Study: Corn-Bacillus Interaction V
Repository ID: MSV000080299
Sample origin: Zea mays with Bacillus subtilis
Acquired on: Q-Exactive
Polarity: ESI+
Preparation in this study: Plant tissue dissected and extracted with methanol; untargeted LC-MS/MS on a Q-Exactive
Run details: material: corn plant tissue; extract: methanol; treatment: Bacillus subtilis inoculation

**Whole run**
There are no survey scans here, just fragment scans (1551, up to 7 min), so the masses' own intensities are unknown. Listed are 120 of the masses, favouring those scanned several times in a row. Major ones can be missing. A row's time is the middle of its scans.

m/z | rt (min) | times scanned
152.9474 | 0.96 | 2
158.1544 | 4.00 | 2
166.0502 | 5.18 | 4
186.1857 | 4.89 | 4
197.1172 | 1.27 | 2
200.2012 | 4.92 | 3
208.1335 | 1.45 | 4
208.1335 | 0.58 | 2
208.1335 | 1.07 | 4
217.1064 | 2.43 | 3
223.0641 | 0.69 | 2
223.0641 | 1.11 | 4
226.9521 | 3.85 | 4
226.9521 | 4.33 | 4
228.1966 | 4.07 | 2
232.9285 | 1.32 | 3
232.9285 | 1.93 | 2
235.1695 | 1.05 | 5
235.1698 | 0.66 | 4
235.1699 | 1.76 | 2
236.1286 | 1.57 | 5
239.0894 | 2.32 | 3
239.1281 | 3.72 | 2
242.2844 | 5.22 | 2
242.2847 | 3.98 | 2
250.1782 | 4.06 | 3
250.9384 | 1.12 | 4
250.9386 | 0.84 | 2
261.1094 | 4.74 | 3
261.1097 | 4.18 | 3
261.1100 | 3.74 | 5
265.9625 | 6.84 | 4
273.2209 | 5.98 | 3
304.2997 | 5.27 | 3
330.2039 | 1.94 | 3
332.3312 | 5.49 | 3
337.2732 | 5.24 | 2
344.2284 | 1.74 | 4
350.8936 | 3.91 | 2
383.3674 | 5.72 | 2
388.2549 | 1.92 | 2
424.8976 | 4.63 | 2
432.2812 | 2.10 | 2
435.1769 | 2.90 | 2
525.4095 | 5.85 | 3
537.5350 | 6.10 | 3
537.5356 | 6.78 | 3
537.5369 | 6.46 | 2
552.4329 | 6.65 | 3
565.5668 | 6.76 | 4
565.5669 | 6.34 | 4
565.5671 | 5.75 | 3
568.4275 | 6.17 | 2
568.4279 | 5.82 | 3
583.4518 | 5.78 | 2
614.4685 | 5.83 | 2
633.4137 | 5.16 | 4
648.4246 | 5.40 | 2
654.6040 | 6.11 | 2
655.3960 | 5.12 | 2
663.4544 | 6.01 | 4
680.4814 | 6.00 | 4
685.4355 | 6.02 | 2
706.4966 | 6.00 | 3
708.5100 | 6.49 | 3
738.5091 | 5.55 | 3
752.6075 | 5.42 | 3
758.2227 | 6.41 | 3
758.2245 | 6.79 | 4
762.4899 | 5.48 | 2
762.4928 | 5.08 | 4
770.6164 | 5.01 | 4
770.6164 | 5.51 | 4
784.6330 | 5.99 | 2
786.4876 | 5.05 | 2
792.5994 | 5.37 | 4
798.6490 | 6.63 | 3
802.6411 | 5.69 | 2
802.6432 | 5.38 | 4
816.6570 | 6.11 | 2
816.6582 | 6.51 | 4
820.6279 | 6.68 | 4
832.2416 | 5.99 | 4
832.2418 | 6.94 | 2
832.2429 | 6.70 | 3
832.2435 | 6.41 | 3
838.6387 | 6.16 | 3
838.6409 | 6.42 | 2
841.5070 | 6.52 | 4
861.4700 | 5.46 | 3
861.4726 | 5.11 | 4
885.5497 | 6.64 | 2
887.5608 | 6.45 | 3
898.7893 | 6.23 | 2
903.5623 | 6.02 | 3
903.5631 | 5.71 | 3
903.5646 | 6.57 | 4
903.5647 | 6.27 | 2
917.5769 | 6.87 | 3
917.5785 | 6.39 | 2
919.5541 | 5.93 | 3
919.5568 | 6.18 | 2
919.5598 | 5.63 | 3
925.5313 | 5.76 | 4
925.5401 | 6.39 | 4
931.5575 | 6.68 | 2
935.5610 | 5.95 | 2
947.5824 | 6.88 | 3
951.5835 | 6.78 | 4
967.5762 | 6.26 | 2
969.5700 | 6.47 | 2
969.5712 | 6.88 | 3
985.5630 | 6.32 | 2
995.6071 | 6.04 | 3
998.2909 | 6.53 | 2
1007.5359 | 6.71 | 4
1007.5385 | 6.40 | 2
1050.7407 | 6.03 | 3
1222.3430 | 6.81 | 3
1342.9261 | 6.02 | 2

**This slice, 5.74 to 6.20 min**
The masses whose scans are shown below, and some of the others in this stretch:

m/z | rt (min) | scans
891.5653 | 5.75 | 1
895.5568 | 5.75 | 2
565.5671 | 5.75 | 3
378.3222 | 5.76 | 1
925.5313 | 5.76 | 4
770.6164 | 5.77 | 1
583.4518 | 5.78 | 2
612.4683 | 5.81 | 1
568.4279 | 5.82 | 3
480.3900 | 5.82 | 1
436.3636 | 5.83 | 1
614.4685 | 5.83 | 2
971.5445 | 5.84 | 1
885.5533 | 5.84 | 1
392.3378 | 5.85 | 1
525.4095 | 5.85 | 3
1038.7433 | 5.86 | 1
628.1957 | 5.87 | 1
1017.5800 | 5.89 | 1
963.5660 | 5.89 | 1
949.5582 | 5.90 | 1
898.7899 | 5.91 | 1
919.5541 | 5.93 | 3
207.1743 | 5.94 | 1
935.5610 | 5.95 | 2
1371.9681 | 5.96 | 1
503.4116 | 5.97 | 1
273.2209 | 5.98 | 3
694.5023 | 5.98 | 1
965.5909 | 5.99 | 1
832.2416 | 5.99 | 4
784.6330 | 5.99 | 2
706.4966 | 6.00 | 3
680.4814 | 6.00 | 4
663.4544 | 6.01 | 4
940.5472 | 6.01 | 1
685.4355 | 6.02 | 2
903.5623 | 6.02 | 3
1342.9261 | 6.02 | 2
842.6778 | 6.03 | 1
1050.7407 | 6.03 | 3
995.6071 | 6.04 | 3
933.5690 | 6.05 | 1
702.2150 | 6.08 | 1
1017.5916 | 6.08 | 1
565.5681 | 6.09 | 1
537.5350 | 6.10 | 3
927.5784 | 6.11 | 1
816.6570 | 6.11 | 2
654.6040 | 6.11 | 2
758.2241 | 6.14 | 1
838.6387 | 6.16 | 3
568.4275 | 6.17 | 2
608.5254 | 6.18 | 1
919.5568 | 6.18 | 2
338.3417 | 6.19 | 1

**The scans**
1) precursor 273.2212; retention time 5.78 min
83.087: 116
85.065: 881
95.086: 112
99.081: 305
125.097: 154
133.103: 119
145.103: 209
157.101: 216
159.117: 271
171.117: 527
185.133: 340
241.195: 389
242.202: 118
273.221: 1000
Ion formula C19H29O+; adduct and structure open.
Assigned peaks: 83.087 C6H11+; 85.065 C5H9O+; 95.086 C7H11+; 99.081 C6H11O+; 157.101 C12H13+; 159.117 C12H15+; 171.117 C13H15+; 185.133 C14H17+ (C5H12O lost); 241.195 C18H25+ (CH4O lost); 242.202 C18H26+•; 273.221 C19H29O+ (precursor)

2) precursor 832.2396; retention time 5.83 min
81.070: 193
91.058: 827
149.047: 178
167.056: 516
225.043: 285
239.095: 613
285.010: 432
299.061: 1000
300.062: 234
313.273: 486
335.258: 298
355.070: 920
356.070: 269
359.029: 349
Likely siloxane background ion.

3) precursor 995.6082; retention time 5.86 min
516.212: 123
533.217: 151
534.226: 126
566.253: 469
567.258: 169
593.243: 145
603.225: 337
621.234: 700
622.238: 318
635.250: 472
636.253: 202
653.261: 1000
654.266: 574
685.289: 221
Formula: undetermined. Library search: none.

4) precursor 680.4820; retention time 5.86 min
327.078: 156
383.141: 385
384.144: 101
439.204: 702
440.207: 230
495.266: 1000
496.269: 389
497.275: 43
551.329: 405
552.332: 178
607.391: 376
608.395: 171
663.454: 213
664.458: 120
[M+NH4]+ of C42H63O4P, probably Tris(2,4-di-tert-butylphenyl)phosphate, CC(C)(C)c1ccc(OP(=O)(Oc2ccc(C(C)(C)C)cc2C(C)(C)C)Oc2ccc(C(C)(C)C)cc2C(C)(C)C)c(C(C)(C)C)c1. Class: Organic phosphoric acids and derivatives.
Chance of each structure for C42H63O4P [M+NH4]+: Tris(2,4-di-tert-butylphenyl)phosphate, CC(C)(C)c1ccc(OP(=O)(Oc2ccc(C(C)(C)C)cc2C(C)(C)C)Oc2ccc(C(C)(C)C)cc2C(C)(C)C)c(C(C)(C)C)c1 (0.86); not listed (0.14)
Assigned peaks: 327.078 C18H16O4P+; 383.141 C22H24O4P+; 439.204 C26H32O4P+; 495.266 C30H40O4P+; 551.329 C34H48O4P+; 607.391 C38H56O4P+ (C4H11N lost); 663.454 C42H64O4P+ (NH3 lost)

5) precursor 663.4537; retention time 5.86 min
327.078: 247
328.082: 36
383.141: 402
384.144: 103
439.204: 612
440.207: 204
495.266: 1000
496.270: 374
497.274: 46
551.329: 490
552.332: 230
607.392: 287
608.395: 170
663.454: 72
Appears at about the same time as scan 4, and together they fit one molecule, C42H63O4P, as [M+NH4]+ there and [M+H]+ here. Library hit: Tris(2,4-di-tert-butylphenyl)phosphate; C42H63O4P; [M+H]+; CC(C)(C)c1ccc(OP(=O)(Oc2ccc(C(C)(C)C)cc2C(C)(C)C)Oc2ccc(C(C)(C)C)cc2C(C)(C)C)c(C(C)(C)C)c1. Compound class: Organic acids and derivatives > Organic phosphoric acids and derivatives.
Assigned peaks: 327.078 C18H16O4P+; 383.141 C22H24O4P+; 439.204 C26H32O4P+; 495.266 C30H40O4P+; 551.329 C34H48O4P+; 607.392 C38H56O4P+ (C4H8 lost); 663.454 C42H64O4P+ (precursor)

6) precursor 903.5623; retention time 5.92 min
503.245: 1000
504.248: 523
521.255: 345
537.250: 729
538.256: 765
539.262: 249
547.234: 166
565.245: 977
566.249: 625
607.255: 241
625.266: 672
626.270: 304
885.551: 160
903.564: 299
Likely formula C55H74N4O7 ([M+H]+, ion C55H75N4O7+). Class: Tetrapyrroles and derivatives.
Chance of each structure for C55H74N4O7 [M+H]+: C=Cc1c(C)c2cc3nc(c4c5nc(cc6[nH]c(cc1[nH]2)c(C)c6CC)C(C)=C5C(=O)OC4(O)C(=O)OC)C(CCC(=O)OCC=C(C)CCCC(C)CCCC(C)CCCC(C)C)C3C (0.35); not listed (0.65)
Assigned peaks: 504.248 C29H34N3O5+; 537.250 C32H33N4O4+; 547.234 C33H31N4O4+; 565.245 C33H33N4O5+; 607.255 C35H35N4O6+; 625.266 C35H37N4O7+; 885.551 C55H73N4O6+ (H2O lost); 903.564 C55H75N4O7+ (precursor)

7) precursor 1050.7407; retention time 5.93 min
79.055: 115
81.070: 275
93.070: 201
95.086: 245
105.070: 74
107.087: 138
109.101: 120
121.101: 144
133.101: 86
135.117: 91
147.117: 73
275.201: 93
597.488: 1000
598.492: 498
By mass alone: 147.117 C11H15+, 135.117 C10H15+, 133.101 C10H13+, 121.101 C9H13+, 109.101 C8H13+, 105.070 C8H9+, 95.086 C7H11+, 93.070 C7H9+, 81.070 C6H9+, 79.055 C6H7+. Formula: undetermined. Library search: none.

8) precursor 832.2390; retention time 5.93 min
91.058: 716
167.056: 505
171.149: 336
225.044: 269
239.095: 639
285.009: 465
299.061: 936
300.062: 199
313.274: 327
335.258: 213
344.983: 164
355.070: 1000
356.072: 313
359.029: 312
Likely siloxane background ion.

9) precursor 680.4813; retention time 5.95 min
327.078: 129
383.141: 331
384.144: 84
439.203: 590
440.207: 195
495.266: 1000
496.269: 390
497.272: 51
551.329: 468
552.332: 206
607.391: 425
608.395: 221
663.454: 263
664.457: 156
[M+NH4]+ of C42H63O4P, probably Tris(2,4-di-tert-butylphenyl)phosphate, CC(C)(C)c1ccc(OP(=O)(Oc2ccc(C(C)(C)C)cc2C(C)(C)C)Oc2ccc(C(C)(C)C)cc2C(C)(C)C)c(C(C)(C)C)c1. Class: Organic phosphoric acids and derivatives.
Chance of each structure for C42H63O4P [M+NH4]+: Tris(2,4-di-tert-butylphenyl)phosphate, CC(C)(C)c1ccc(OP(=O)(Oc2ccc(C(C)(C)C)cc2C(C)(C)C)Oc2ccc(C(C)(C)C)cc2C(C)(C)C)c(C(C)(C)C)c1 (0.86); not listed (0.14)
Assigned peaks: 327.078 C18H16O4P+; 383.141 C22H24O4P+; 439.203 C26H32O4P+; 495.266 C30H40O4P+; 551.329 C34H48O4P+; 607.391 C38H56O4P+ (C4H11N lost); 663.454 C42H64O4P+ (NH3 lost)

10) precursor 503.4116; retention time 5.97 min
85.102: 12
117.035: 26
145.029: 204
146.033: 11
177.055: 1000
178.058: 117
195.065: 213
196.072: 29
Ion formula C32H55O4+; adduct and structure open. Class: Cinnamic acids and derivatives.
Assigned peaks: 145.029 C9H5O2+; 177.055 C10H9O3+; 195.065 C10H11O4+

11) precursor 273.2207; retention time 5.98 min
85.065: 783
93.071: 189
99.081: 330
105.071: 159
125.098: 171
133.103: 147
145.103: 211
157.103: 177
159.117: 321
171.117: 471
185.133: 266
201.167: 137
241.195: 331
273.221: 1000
Ion formula C19H29O+; adduct and structure open.
Assigned peaks: 85.065 C5H9O+; 93.071 C7H9+; 99.081 C6H11O+; 105.071 C8H9+; 159.117 C12H15+; 171.117 C13H15+; 185.133 C14H17+ (C5H12O lost); 241.195 C18H25+ (CH4O lost); 273.221 C19H29O+ (precursor)

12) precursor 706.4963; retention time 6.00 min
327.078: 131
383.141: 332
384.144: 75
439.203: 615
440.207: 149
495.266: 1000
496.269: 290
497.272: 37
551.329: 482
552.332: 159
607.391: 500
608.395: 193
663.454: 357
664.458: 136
Ranked ion formulas (unconfirmed): C37H74NO7P2+, score 0.11. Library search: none.

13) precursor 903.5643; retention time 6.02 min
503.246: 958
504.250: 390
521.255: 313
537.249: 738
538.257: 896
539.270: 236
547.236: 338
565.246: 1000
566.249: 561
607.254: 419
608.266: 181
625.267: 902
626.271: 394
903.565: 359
Tentatively C=Cc1c(C)c2cc3nc(c4c5nc(cc6[nH]c(cc1[nH]2)c(C)c6CC)C(C)=C5C(=O)OC4(O)C(=O)OC)C(CCC(=O)OCC=C(C)CCCC(C)CCCC(C)CCCC(C)C)C3C or a related isomer (C55H74N4O7, [M+H]+). Class: Tetrapyrroles and derivatives. This scan alone may not settle the call.
Assigned peaks: 537.249 C32H33N4O4+; 539.270 C37H35N2O2+; 547.236 C33H31N4O4+; 565.246 C33H33N4O5+; 607.254 C35H35N4O6+; 608.266 C37H38NO7+; 625.267 C35H37N4O7+; 903.565 C55H75N4O7+ (precursor)

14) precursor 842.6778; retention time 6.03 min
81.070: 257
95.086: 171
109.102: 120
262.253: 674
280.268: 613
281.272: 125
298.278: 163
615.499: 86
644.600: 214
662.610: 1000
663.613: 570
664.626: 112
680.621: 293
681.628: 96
Tentatively the lipid HexCer 42:2;O4 (C48H91NO10, [M+H]+).
Assigned peaks: 81.070 C6H9+; 95.086 C7H11+; 109.102 C8H13+; 262.253 C18H32N+; 644.600 C42H78NO3+; 662.610 C42H80NO4+; 664.626 C42H82NO4+; 680.621 C42H82NO5+

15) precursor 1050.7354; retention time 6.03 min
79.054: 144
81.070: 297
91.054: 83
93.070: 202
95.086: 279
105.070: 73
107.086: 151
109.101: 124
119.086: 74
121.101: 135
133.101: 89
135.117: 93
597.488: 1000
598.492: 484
By mass alone: 135.117 C10H15+, 133.101 C10H13+, 121.101 C9H13+, 119.086 C9H11+, 109.101 C8H13+, 107.086 C8H11+, 105.070 C8H9+, 95.086 C7H11+, 93.070 C7H9+, 91.054 C7H7+, 81.070 C6H9+, 79.054 C6H7+. Formula: undetermined. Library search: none.

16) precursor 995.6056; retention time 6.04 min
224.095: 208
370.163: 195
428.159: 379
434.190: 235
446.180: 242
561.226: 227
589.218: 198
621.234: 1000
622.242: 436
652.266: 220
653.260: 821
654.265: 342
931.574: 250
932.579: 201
Formula: undetermined. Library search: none.

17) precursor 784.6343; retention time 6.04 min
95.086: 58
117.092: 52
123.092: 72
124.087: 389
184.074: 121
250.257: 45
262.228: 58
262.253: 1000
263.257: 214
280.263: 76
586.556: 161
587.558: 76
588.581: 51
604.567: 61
By mass alone: 123.092 C7H11N2+, 95.086 C7H11+. Formula: undetermined. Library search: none.

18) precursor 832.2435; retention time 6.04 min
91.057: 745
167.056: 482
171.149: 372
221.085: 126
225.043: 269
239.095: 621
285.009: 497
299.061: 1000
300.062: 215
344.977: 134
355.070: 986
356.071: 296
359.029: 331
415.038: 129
Likely siloxane background ion.

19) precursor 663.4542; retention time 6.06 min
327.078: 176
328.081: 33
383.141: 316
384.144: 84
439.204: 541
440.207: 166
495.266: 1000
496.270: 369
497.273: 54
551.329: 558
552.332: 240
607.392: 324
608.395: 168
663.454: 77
Elutes with scan 4, and together they fit one molecule, C42H63O4P, as [M+NH4]+ there and [M+H]+ here. C42H63O4P, seen as [M+H]+. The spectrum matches Tris(2,4-di-tert-butylphenyl)phosphate, CC(C)(C)c1ccc(OP(=O)(Oc2ccc(C(C)(C)C)cc2C(C)(C)C)Oc2ccc(C(C)(C)C)cc2C(C)(C)C)c(C(C)(C)C)c1 (MSI level 2). Compound class: Organic acids and derivatives / Organic phosphoric acids and derivatives.
Assigned peaks: 327.078 C18H16O4P+; 383.141 C22H24O4P+; 439.204 C26H32O4P+; 495.266 C30H40O4P+; 551.329 C34H48O4P+; 607.392 C38H56O4P+ (C4H8 lost); 663.454 C42H64O4P+ (precursor)

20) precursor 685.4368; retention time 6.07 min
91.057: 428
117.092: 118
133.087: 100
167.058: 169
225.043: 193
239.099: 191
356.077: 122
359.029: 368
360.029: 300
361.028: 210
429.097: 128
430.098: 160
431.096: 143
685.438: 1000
This mass peaks at the same time as that of scan 4, and together they fit one molecule, C42H63O4P, as [M+NH4]+ there and [M+Na]+ here. Going by this scan only: Likely siloxane background ion.

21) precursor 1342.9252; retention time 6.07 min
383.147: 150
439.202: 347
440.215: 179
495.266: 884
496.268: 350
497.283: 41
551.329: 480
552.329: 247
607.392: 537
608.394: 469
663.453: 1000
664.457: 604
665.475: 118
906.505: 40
This mass peaks at the same time as that of scan 4, and together they fit one molecule, C42H63O4P, as [M+NH4]+ there and [2M+NH4]+ here. That would make the ion C84H130NO8P2+.

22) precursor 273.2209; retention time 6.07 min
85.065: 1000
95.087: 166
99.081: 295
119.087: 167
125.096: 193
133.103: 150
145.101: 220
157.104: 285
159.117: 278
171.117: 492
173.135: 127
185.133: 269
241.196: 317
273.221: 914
Ion formula C19H29O+; adduct and structure open.
Assigned peaks: 85.065 C5H9O+; 95.087 C7H11+; 99.081 C6H11O+; 125.096 C8H13O+; 145.101 C11H13+; 159.117 C12H15+; 171.117 C13H15+; 185.133 C14H17+ (C5H12O lost); 241.196 C18H25+ (CH4O lost); 273.221 C19H29O+ (precursor)

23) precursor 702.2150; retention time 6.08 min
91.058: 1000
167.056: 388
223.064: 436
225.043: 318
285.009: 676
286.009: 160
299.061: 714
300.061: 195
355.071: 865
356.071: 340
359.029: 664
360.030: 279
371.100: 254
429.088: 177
Likely siloxane background ion.

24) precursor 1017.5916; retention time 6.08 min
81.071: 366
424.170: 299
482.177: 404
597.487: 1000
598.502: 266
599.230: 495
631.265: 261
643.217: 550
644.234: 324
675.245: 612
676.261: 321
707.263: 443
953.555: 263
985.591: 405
By mass alone: 81.071 C6H9+. Formula: undetermined. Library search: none.

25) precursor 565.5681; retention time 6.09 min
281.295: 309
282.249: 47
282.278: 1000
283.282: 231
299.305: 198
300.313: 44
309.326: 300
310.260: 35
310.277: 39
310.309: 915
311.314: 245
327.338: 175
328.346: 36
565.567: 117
Likely N-[2-(hexadecanoylamino)ethyl]octadecanamide, CCCCCCCCCCCCCCCCCC(=O)NCCNC(=O)CCCCCCCCCCCCCCC or a close isomer (C36H72N2O2, [M+H]+). Class: Fatty Acyls.
Assigned peaks: 281.295 C18H37N2+; 282.278 C18H36NO+; 299.305 C18H39N2O+; 309.326 C20H41N2+; 310.309 C20H40NO+; 327.338 C20H43N2O+; 565.567 C36H73N2O2+ (precursor)

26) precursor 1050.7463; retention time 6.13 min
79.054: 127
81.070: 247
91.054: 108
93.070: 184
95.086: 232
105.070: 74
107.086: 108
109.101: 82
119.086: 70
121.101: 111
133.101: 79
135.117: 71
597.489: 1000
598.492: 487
By mass alone: 135.117 C10H15+, 133.101 C10H13+, 121.101 C9H13+, 119.086 C9H11+, 109.101 C8H13+, 107.086 C8H11+, 105.070 C8H9+, 95.086 C7H11+, 93.070 C7H9+, 91.054 C7H7+, 81.070 C6H9+, 79.054 C6H7+. Formula: undetermined. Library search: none.

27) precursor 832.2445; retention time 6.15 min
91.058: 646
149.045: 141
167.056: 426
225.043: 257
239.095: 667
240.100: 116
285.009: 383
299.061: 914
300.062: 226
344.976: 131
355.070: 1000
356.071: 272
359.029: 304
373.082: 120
Likely siloxane background ion.

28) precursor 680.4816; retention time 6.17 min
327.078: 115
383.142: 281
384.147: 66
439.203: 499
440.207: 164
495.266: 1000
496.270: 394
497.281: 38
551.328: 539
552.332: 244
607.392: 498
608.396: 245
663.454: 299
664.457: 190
[M+NH4]+ of C42H63O4P, probably Tris(2,4-di-tert-butylphenyl)phosphate, CC(C)(C)c1ccc(OP(=O)(Oc2ccc(C(C)(C)C)cc2C(C)(C)C)Oc2ccc(C(C)(C)C)cc2C(C)(C)C)c(C(C)(C)C)c1. Class: Organic phosphoric acids and derivatives.
Chance of each structure for C42H63O4P [M+NH4]+: Tris(2,4-di-tert-butylphenyl)phosphate, CC(C)(C)c1ccc(OP(=O)(Oc2ccc(C(C)(C)C)cc2C(C)(C)C)Oc2ccc(C(C)(C)C)cc2C(C)(C)C)c(C(C)(C)C)c1 (0.86); not listed (0.14)
Assigned peaks: 327.078 C18H16O4P+; 383.142 C22H24O4P+; 439.203 C26H32O4P+; 495.266 C30H40O4P+; 551.328 C34H48O4P+; 607.392 C38H56O4P+ (C4H11N lost); 663.454 C42H64O4P+ (NH3 lost)

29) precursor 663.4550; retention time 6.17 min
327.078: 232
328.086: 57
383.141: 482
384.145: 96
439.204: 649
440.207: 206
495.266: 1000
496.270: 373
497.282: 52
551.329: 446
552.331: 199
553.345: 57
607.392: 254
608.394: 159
This mass peaks at the same time as that of scan 4, and together they fit one molecule, C42H63O4P, as [M+NH4]+ there and [M+H]+ here. Neutral formula C42H63O4P ([M+H]+); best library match Tris(2,4-di-tert-butylphenyl)phosphate, SMILES CC(C)(C)c1ccc(OP(=O)(Oc2ccc(C(C)(C)C)cc2C(C)(C)C)Oc2ccc(C(C)(C)C)cc2C(C)(C)C)c(C(C)(C)C)c1. Class: Organic acids and derivatives > Organic phosphoric acids and derivatives.
Assigned peaks: 327.078 C18H16O4P+; 383.141 C22H24O4P+; 439.204 C26H32O4P+; 495.266 C30H40O4P+; 551.329 C34H48O4P+; 607.392 C38H56O4P+ (C4H8 lost)

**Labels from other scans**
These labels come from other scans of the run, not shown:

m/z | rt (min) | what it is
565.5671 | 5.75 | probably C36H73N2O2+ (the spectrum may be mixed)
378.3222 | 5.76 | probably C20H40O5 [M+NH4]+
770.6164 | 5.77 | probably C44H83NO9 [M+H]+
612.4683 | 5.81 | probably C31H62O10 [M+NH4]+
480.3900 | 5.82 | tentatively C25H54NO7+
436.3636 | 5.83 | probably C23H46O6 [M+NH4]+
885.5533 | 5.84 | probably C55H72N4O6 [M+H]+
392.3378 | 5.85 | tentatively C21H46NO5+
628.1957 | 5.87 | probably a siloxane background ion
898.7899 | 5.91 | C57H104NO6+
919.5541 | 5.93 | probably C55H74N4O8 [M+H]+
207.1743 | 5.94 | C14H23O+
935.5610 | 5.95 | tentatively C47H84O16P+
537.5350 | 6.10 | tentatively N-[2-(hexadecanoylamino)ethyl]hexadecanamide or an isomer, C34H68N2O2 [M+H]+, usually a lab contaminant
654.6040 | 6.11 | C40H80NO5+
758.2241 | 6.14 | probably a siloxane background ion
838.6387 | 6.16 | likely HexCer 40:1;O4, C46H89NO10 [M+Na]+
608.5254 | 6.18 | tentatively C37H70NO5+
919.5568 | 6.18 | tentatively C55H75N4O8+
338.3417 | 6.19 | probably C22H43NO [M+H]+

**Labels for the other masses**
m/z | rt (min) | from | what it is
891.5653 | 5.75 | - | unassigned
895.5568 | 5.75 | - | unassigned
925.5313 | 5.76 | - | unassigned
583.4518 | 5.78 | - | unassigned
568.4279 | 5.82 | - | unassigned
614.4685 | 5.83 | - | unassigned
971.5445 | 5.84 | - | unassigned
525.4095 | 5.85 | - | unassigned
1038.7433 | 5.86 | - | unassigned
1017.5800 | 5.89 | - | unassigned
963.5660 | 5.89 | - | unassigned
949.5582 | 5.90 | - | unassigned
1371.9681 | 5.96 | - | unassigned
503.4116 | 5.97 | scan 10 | C32H55O4+
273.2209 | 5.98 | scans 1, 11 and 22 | C19H29O+
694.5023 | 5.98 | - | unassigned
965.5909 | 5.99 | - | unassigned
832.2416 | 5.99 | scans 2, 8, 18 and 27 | probably a siloxane background ion
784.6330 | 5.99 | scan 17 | unassigned
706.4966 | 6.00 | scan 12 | unassigned
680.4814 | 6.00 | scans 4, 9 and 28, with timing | probably [M+NH4]+ of the molecule that gives 663.4544 (putatively Tris(2,4-di-tert-butylphenyl)phosphate), usually a lab contaminant
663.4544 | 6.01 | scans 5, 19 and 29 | putatively Tris(2,4-di-tert-butylphenyl)phosphate, C42H63O4P [M+H]+, usually a lab contaminant
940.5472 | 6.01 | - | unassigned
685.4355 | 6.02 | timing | probably [M+Na]+ of the molecule that gives 663.4544 (putatively Tris(2,4-di-tert-butylphenyl)phosphate), usually a lab contaminant
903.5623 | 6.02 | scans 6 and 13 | tentatively C=Cc1c(C)c2cc3nc(c4c5nc(cc6[nH]c(cc1[nH]2)c(C)c6CC)C(C)=C5C(=O)OC4(O)C(=O)OC)C(CCC(=O)OCC=C(C)CCCC(C)CCCC(C)CCCC(C)C)C3C or an isomer, C55H74N4O7 [M+H]+
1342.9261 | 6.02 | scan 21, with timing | probably [2M+NH4]+ of the molecule that gives 663.4544 (putatively Tris(2,4-di-tert-butylphenyl)phosphate), usually a lab contaminant
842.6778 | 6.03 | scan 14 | tentatively HexCer 42:2;O4, C48H91NO10 [M+H]+
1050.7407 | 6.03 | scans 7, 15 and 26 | unassigned
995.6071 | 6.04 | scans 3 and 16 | unassigned
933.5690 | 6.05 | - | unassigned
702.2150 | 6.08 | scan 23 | probably a siloxane background ion
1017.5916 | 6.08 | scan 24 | unassigned
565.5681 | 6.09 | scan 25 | likely N-[2-(hexadecanoylamino)ethyl]octadecanamide or an isomer, C36H72N2O2 [M+H]+, usually a lab contaminant
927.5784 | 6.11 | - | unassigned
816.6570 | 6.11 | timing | probably [M+H]+ of the molecule that gives 838.6387 (likely HexCer 40:1;O4)
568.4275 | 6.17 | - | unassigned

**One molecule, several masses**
- At 6.01 min, 4 masses probably come from one molecule, putatively Tris(2,4-di-tert-butylphenyl)phosphate (C42H63O4P), usually a lab contaminant: 663.4544 [M+H]+, 685.4355 [M+Na]+, 680.4814 [M+NH4]+ and 1342.9261 [2M+NH4]+.
- At 6.16 min, 2 masses probably come from one molecule, likely HexCer 40:1;O4 (C46H89NO10): 838.6387 [M+Na]+ and 816.6570 [M+H]+.